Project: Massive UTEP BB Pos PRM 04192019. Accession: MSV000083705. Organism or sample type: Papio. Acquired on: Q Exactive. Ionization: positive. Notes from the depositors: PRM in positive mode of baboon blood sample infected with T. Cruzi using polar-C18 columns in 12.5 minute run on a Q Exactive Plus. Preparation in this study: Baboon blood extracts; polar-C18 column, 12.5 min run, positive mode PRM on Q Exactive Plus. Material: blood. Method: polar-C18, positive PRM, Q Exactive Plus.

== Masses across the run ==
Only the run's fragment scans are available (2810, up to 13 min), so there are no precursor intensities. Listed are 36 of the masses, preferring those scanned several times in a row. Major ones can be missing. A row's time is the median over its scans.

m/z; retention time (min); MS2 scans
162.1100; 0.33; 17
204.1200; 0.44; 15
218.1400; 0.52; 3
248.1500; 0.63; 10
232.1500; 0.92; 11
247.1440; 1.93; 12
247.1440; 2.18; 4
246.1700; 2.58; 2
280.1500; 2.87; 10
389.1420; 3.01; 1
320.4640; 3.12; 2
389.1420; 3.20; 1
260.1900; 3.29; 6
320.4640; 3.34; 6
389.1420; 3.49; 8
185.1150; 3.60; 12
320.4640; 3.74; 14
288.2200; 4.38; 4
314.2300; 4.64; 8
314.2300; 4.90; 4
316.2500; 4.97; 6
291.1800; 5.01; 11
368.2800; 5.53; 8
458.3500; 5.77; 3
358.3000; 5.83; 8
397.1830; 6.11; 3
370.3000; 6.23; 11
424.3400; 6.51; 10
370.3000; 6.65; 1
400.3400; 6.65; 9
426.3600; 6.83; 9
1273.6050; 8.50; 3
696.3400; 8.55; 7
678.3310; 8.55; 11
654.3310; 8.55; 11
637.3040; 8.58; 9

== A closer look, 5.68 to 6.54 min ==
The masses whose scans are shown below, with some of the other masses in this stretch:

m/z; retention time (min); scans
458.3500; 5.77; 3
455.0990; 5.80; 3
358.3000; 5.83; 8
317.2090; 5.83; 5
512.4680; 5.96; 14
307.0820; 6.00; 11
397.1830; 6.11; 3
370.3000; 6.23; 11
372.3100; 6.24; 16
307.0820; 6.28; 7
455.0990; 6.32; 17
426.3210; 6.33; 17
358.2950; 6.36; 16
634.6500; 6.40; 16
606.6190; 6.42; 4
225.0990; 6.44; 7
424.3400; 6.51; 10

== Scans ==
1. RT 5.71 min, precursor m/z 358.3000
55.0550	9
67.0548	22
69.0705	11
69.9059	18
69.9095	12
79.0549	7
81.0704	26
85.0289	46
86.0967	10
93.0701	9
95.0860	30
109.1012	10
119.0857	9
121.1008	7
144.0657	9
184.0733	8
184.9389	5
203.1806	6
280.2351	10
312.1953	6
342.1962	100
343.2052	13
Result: Small ions: 144.0657 C6H10NO3+, 119.0857 C9H11+, 109.1012 C8H13+, 95.0860 C7H11+, 93.0701 C7H9+, 86.0967 C5H12N+, 85.0289 C4H5O2+, 81.0704 C6H9+, 79.0549 C6H7+, 69.0705 C5H9+, 67.0548 C5H7+, 55.0550 C4H7+. No formula scored well. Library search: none.

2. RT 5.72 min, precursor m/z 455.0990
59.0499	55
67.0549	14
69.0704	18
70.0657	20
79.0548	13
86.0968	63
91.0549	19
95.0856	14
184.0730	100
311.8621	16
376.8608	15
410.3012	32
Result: Small ions: 95.0856 C7H11+, 91.0549 C7H7+, 86.0968 C5H12N+, 79.0548 C6H7+, 70.0657 C4H8N+, 69.0704 C5H9+, 67.0549 C5H7+, 59.0499 C3H7O+. Possible markers: 91.0549 (benzyl or tropylium), 70.0657 (proline immonium). No formula scored well. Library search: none.

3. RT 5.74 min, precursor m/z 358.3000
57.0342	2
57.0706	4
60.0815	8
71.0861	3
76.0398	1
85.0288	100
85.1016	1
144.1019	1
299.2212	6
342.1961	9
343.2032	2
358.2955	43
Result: Small ions: 85.0288 C4H5O2+, 60.0815 C3H10N+. Possible markers: 85.0288 (the acylcarnitine marker). No formula scored well. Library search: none.

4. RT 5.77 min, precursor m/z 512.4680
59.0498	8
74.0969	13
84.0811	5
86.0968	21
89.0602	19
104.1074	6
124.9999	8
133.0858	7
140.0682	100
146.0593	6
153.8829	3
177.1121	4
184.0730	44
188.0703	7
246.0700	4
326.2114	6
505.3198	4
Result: Small ions: 104.1074 C5H14NO+, 89.0602 C4H9O2+, 86.0968 C5H12N+, 74.0969 C4H12N+, 59.0498 C3H7O+. Possible markers: 89.0602 (polyethylene glycol unit). No formula scored well. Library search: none.

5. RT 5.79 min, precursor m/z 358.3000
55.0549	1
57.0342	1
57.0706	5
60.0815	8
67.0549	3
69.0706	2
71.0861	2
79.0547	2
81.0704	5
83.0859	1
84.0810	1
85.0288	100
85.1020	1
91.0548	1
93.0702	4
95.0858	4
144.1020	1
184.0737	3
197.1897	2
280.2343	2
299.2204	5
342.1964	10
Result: Small ions: 85.0288 C4H5O2+, 60.0815 C3H10N+. Possible markers: 85.0288 (the acylcarnitine marker). No formula scored well. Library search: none.

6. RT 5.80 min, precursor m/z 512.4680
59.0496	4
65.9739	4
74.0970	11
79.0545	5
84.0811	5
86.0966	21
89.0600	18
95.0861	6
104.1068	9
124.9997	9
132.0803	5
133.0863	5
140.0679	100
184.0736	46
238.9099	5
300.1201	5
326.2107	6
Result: Small ions: 104.1068 C5H14NO+, 95.0861 C7H11+, 89.0600 C4H9O2+, 86.0966 C5H12N+, 84.0811 C5H10N+, 79.0545 C6H7+, 74.0970 C4H12N+. Possible markers: 89.0600 (polyethylene glycol unit). No formula scored well. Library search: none.

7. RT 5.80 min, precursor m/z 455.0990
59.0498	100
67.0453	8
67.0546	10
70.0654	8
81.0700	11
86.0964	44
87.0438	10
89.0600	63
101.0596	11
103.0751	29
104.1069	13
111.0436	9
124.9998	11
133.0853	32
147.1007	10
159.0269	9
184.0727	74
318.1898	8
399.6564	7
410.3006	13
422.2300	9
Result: Small ions: 104.1069 C5H14NO+, 89.0600 C4H9O2+, 87.0438 C4H7O2+, 86.0964 C5H12N+, 81.0700 C6H9+, 70.0654 C4H8N+, 67.0546 C5H7+, 59.0498 C3H7O+. Possible markers: 89.0600 (polyethylene glycol unit). No formula scored well. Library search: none.

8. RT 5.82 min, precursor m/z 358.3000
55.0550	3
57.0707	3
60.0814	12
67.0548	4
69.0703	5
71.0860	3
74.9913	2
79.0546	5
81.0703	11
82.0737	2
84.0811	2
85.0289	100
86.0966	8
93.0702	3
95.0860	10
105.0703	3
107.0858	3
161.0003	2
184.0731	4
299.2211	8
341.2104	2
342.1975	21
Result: Small ions: 95.0860 C7H11+, 86.0966 C5H12N+, 85.0289 C4H5O2+, 81.0703 C6H9+, 60.0814 C3H10N+. Possible markers: 85.0289 (the acylcarnitine marker). No formula scored well. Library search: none.

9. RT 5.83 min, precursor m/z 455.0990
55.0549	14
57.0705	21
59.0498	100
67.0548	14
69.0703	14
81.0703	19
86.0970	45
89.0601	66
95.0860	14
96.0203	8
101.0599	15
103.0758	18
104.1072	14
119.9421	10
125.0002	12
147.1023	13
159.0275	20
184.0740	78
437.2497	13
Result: Small ions: 104.1072 C5H14NO+, 95.0860 C7H11+, 89.0601 C4H9O2+, 86.0970 C5H12N+, 81.0703 C6H9+, 69.0703 C5H9+, 67.0548 C5H7+, 59.0498 C3H7O+, 57.0705 C4H9+, 55.0549 C4H7+. Possible markers: 89.0601 (polyethylene glycol unit). Candidate ion formulas, none certain: C17H20N4O9P+ 0.08. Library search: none.

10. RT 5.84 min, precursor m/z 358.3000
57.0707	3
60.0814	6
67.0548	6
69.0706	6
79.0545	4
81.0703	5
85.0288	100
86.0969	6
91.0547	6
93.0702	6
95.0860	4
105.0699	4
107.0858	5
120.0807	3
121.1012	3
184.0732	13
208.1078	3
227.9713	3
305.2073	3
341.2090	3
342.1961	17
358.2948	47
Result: Small ions: 93.0702 C7H9+, 91.0547 C7H7+, 86.0969 C5H12N+, 85.0288 C4H5O2+, 81.0703 C6H9+, 69.0706 C5H9+, 67.0548 C5H7+, 60.0814 C3H10N+. Possible markers: 85.0288 (the acylcarnitine marker). No formula scored well. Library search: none.

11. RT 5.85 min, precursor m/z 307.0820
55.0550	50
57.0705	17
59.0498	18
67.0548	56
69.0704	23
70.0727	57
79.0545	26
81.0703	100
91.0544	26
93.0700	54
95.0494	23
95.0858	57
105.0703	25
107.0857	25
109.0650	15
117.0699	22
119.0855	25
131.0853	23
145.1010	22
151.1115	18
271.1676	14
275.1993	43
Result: Tentative composition C15H15O7+. This spectrum alone may not be enough to confirm it.
Peak assignments: 55.0550 C4H7+; 57.0705 C4H9+; 59.0498 C3H7O+; 67.0548 C5H7+; 69.0704 C5H9+; 79.0545 C6H7+; 81.0703 C6H9+; 91.0544 C7H7+; 93.0700 C7H9+; 95.0494 C6H7O+; 95.0858 C7H11+; 105.0703 C8H9+; 107.0857 C8H11+ loss of C7H4O7; 109.0650 C7H9O+ loss of C8H6O6; 117.0699 C9H9+ loss of C6H6O7; 119.0855 C9H11+ loss of C6H4O7; 131.0853 C10H11+ loss of C5H4O7; 145.1010 C11H13+ loss of C4H2O7

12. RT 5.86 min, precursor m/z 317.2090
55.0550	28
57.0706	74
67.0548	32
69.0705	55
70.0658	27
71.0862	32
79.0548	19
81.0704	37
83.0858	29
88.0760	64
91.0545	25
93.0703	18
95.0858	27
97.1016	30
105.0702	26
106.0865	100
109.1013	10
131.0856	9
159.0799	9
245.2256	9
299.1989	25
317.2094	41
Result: Precursor loses H2O to 299.1989. Candidate ion formulas, none certain: C15H29N2O5+ 0.53. Top candidate: [M+H]+ of C15H28N2O5. Under C15H29N2O5+: assigned product ions: 299.1989 C15H27N2O4+, 159.0799 C11H11O+, 131.0856 C10H11+, 109.1013 C8H13+, 106.0865 C4H12NO2+, 105.0702 C8H9+, 97.1016 C7H13+, 95.0858 C7H11+, 93.0703 C7H9+, 91.0545 C7H7+, 88.0760 C4H10NO+, 83.0858 C6H11+, 81.0704 C6H9+, 79.0548 C6H7+, 71.0862 C5H11+, 70.0658 C4H8N+, 69.0705 C5H9+, 67.0548 C5H7+, 57.0706 C4H9+, 55.0550 C4H7+. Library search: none.

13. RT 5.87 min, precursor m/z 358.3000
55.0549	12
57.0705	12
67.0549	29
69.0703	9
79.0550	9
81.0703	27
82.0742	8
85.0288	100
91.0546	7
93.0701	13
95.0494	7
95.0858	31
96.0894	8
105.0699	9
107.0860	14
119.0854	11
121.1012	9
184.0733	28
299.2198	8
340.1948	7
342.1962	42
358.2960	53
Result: Small ions: 107.0860 C8H11+, 95.0858 C7H11+, 93.0701 C7H9+, 91.0546 C7H7+, 85.0288 C4H5O2+, 81.0703 C6H9+, 79.0550 C6H7+, 69.0703 C5H9+, 67.0549 C5H7+, 57.0705 C4H9+, 55.0549 C4H7+. No formula scored well. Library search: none.

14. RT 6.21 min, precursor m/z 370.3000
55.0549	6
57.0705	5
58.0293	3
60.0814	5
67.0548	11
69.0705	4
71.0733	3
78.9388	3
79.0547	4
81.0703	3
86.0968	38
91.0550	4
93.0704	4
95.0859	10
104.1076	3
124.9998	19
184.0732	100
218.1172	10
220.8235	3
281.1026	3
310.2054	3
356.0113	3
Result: Small ions: 95.0859 C7H11+, 86.0968 C5H12N+, 67.0548 C5H7+, 60.0814 C3H10N+, 55.0549 C4H7+. No formula scored well. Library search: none.

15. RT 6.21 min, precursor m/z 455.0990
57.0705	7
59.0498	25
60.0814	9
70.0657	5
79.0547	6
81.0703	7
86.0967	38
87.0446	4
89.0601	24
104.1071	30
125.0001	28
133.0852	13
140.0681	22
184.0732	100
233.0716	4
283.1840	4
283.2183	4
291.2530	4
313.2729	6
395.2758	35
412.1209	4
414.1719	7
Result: Small ions: 104.1071 C5H14NO+, 89.0601 C4H9O2+, 86.0967 C5H12N+, 81.0703 C6H9+, 79.0547 C6H7+, 60.0814 C3H10N+, 59.0498 C3H7O+, 57.0705 C4H9+. Possible markers: 104.1071 (choline), 89.0601 (polyethylene glycol unit). No formula scored well. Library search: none.

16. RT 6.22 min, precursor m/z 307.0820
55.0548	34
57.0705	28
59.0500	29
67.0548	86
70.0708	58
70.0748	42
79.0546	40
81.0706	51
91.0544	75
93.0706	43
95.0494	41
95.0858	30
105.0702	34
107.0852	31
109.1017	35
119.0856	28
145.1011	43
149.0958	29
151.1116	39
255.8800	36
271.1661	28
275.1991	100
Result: Tentative composition C15H15O7+. This spectrum alone may not be enough to confirm it.
Peak assignments: 55.0548 C4H7+; 57.0705 C4H9+; 59.0500 C3H7O+; 67.0548 C5H7+; 79.0546 C6H7+; 81.0706 C6H9+; 91.0544 C7H7+; 93.0706 C7H9+; 95.0494 C6H7O+; 95.0858 C7H11+; 105.0702 C8H9+; 107.0852 C8H11+ loss of C7H4O7; 119.0856 C9H11+ loss of C6H4O7; 145.1011 C11H13+ loss of C4H2O7

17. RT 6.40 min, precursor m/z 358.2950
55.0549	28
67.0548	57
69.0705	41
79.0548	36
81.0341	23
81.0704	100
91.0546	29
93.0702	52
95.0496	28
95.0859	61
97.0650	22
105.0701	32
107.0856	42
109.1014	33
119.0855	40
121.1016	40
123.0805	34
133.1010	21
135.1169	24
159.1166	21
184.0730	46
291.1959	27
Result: Candidate ion formulas, none certain: C20H40NO4+ 0.72. Under C20H40NO4+: peaks explained: 159.1166 C12H15+, 135.1169 C10H15+, 133.1010 C10H13+, 123.0805 C8H11O+, 121.1016 C9H13+, 119.0855 C9H11+, 109.1014 C8H13+, 107.0856 C8H11+, 105.0701 C8H9+, 97.0650 C6H9O+, 95.0859 C7H11+, 95.0496 C6H7O+, 93.0702 C7H9+, 91.0546 C7H7+, 81.0704 C6H9+, 81.0341 C5H5O+, 79.0548 C6H7+, 69.0705 C5H9+, 67.0548 C5H7+, 55.0549 C4H7+. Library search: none.

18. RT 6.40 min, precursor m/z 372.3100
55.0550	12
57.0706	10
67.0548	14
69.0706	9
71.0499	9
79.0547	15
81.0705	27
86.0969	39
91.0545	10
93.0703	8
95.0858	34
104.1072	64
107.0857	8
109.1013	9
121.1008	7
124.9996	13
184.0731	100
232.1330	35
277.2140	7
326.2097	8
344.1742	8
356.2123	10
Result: Small ions: 109.1013 C8H13+, 107.0857 C8H11+, 104.1072 C5H14NO+, 95.0858 C7H11+, 93.0703 C7H9+, 91.0545 C7H7+, 86.0969 C5H12N+, 81.0705 C6H9+, 79.0547 C6H7+, 69.0706 C5H9+, 67.0548 C5H7+, 57.0706 C4H9+, 55.0550 C4H7+. Possible markers: 104.1072 (choline). No formula scored well. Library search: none.

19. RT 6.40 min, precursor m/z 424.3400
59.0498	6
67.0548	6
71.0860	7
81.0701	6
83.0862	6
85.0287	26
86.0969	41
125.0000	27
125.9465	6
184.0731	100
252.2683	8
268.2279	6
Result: Small ions: 86.0969 C5H12N+, 85.0287 C4H5O2+, 83.0862 C6H11+, 81.0701 C6H9+, 71.0860 C5H11+, 67.0548 C5H7+, 59.0498 C3H7O+. No formula scored well. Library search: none.

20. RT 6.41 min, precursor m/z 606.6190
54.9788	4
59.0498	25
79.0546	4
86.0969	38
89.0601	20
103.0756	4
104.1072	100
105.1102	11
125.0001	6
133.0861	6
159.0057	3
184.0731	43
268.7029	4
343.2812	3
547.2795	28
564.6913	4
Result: Small ions: 104.1072 C5H14NO+, 89.0601 C4H9O2+, 86.0969 C5H12N+, 59.0498 C3H7O+. Possible markers: 104.1072 (choline), 89.0601 (polyethylene glycol unit). No formula scored well. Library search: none.

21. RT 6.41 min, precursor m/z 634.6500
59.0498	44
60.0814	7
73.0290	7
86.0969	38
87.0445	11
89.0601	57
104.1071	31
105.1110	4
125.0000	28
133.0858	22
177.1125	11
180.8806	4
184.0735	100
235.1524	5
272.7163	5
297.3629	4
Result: Small ions: 104.1071 C5H14NO+, 89.0601 C4H9O2+, 87.0445 C4H7O2+, 86.0969 C5H12N+, 73.0290 C3H5O2+, 60.0814 C3H10N+, 59.0498 C3H7O+. Possible markers: 104.1071 (choline), 89.0601 (polyethylene glycol unit). No formula scored well. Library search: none.

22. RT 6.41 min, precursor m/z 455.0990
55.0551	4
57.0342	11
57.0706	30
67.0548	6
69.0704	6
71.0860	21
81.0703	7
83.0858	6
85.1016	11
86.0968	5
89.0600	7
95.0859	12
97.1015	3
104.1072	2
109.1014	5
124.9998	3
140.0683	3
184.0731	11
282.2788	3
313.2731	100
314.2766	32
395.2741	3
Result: Small ions: 109.1014 C8H13+, 95.0859 C7H11+, 89.0600 C4H9O2+, 86.0968 C5H12N+, 85.1016 C6H13+, 83.0858 C6H11+, 81.0703 C6H9+, 71.0860 C5H11+, 69.0704 C5H9+, 67.0548 C5H7+, 57.0706 C4H9+, 57.0342 C3H5O+. No formula scored well. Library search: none.

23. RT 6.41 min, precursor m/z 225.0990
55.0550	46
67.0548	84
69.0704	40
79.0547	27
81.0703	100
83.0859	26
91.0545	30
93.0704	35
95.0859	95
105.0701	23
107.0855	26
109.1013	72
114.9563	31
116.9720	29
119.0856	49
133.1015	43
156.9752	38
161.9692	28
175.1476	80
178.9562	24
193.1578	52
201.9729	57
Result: Reads as inorganic or metal-containing ion. This scan alone may not settle the call.

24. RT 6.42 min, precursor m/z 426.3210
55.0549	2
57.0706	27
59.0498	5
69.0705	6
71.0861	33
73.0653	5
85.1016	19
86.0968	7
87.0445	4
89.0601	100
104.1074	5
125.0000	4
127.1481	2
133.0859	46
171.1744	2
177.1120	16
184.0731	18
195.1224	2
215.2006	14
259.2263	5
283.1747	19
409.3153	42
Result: Tentative composition C24H44NO5+.
Peak assignments: 57.0706 C4H9+; 59.0498 C3H7O+; 69.0705 C5H9+; 71.0861 C5H11+; 73.0653 C4H9O+; 85.1016 C6H13+; 86.0968 C5H12N+; 104.1074 C5H14NO+; 215.2006 C13H27O2+; 259.2263 C15H31O3+ loss of C9H13NO2

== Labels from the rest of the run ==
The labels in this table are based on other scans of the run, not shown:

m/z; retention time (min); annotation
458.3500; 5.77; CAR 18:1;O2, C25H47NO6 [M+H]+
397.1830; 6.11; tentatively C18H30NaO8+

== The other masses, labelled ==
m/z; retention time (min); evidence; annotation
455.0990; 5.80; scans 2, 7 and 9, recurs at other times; unknown (perhaps background, or a peak's tail)
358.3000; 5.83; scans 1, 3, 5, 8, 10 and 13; unknown
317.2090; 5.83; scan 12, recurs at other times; unknown (perhaps background, or a peak's tail)
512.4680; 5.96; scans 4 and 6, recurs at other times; unknown (perhaps background, or a peak's tail)
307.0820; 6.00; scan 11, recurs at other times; tentatively C15H15O7+ (perhaps background, or a peak's tail)
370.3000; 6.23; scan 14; unknown
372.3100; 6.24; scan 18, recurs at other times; unknown (perhaps background, or a peak's tail)
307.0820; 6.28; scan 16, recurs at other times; tentatively C15H15O7+ (perhaps background, or a peak's tail)
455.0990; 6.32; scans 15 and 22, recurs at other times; unknown (perhaps background, or a peak's tail)
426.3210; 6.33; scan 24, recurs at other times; tentatively C24H44NO5+ (perhaps background, or a peak's tail)
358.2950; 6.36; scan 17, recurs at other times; unknown (perhaps background, or a peak's tail)
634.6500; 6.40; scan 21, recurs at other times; unknown (perhaps background, or a peak's tail)
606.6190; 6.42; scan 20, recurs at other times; unknown (perhaps background, or a peak's tail)
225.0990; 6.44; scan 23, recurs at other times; probably an inorganic or metal-containing ion (perhaps background, or a peak's tail)
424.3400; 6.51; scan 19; unknown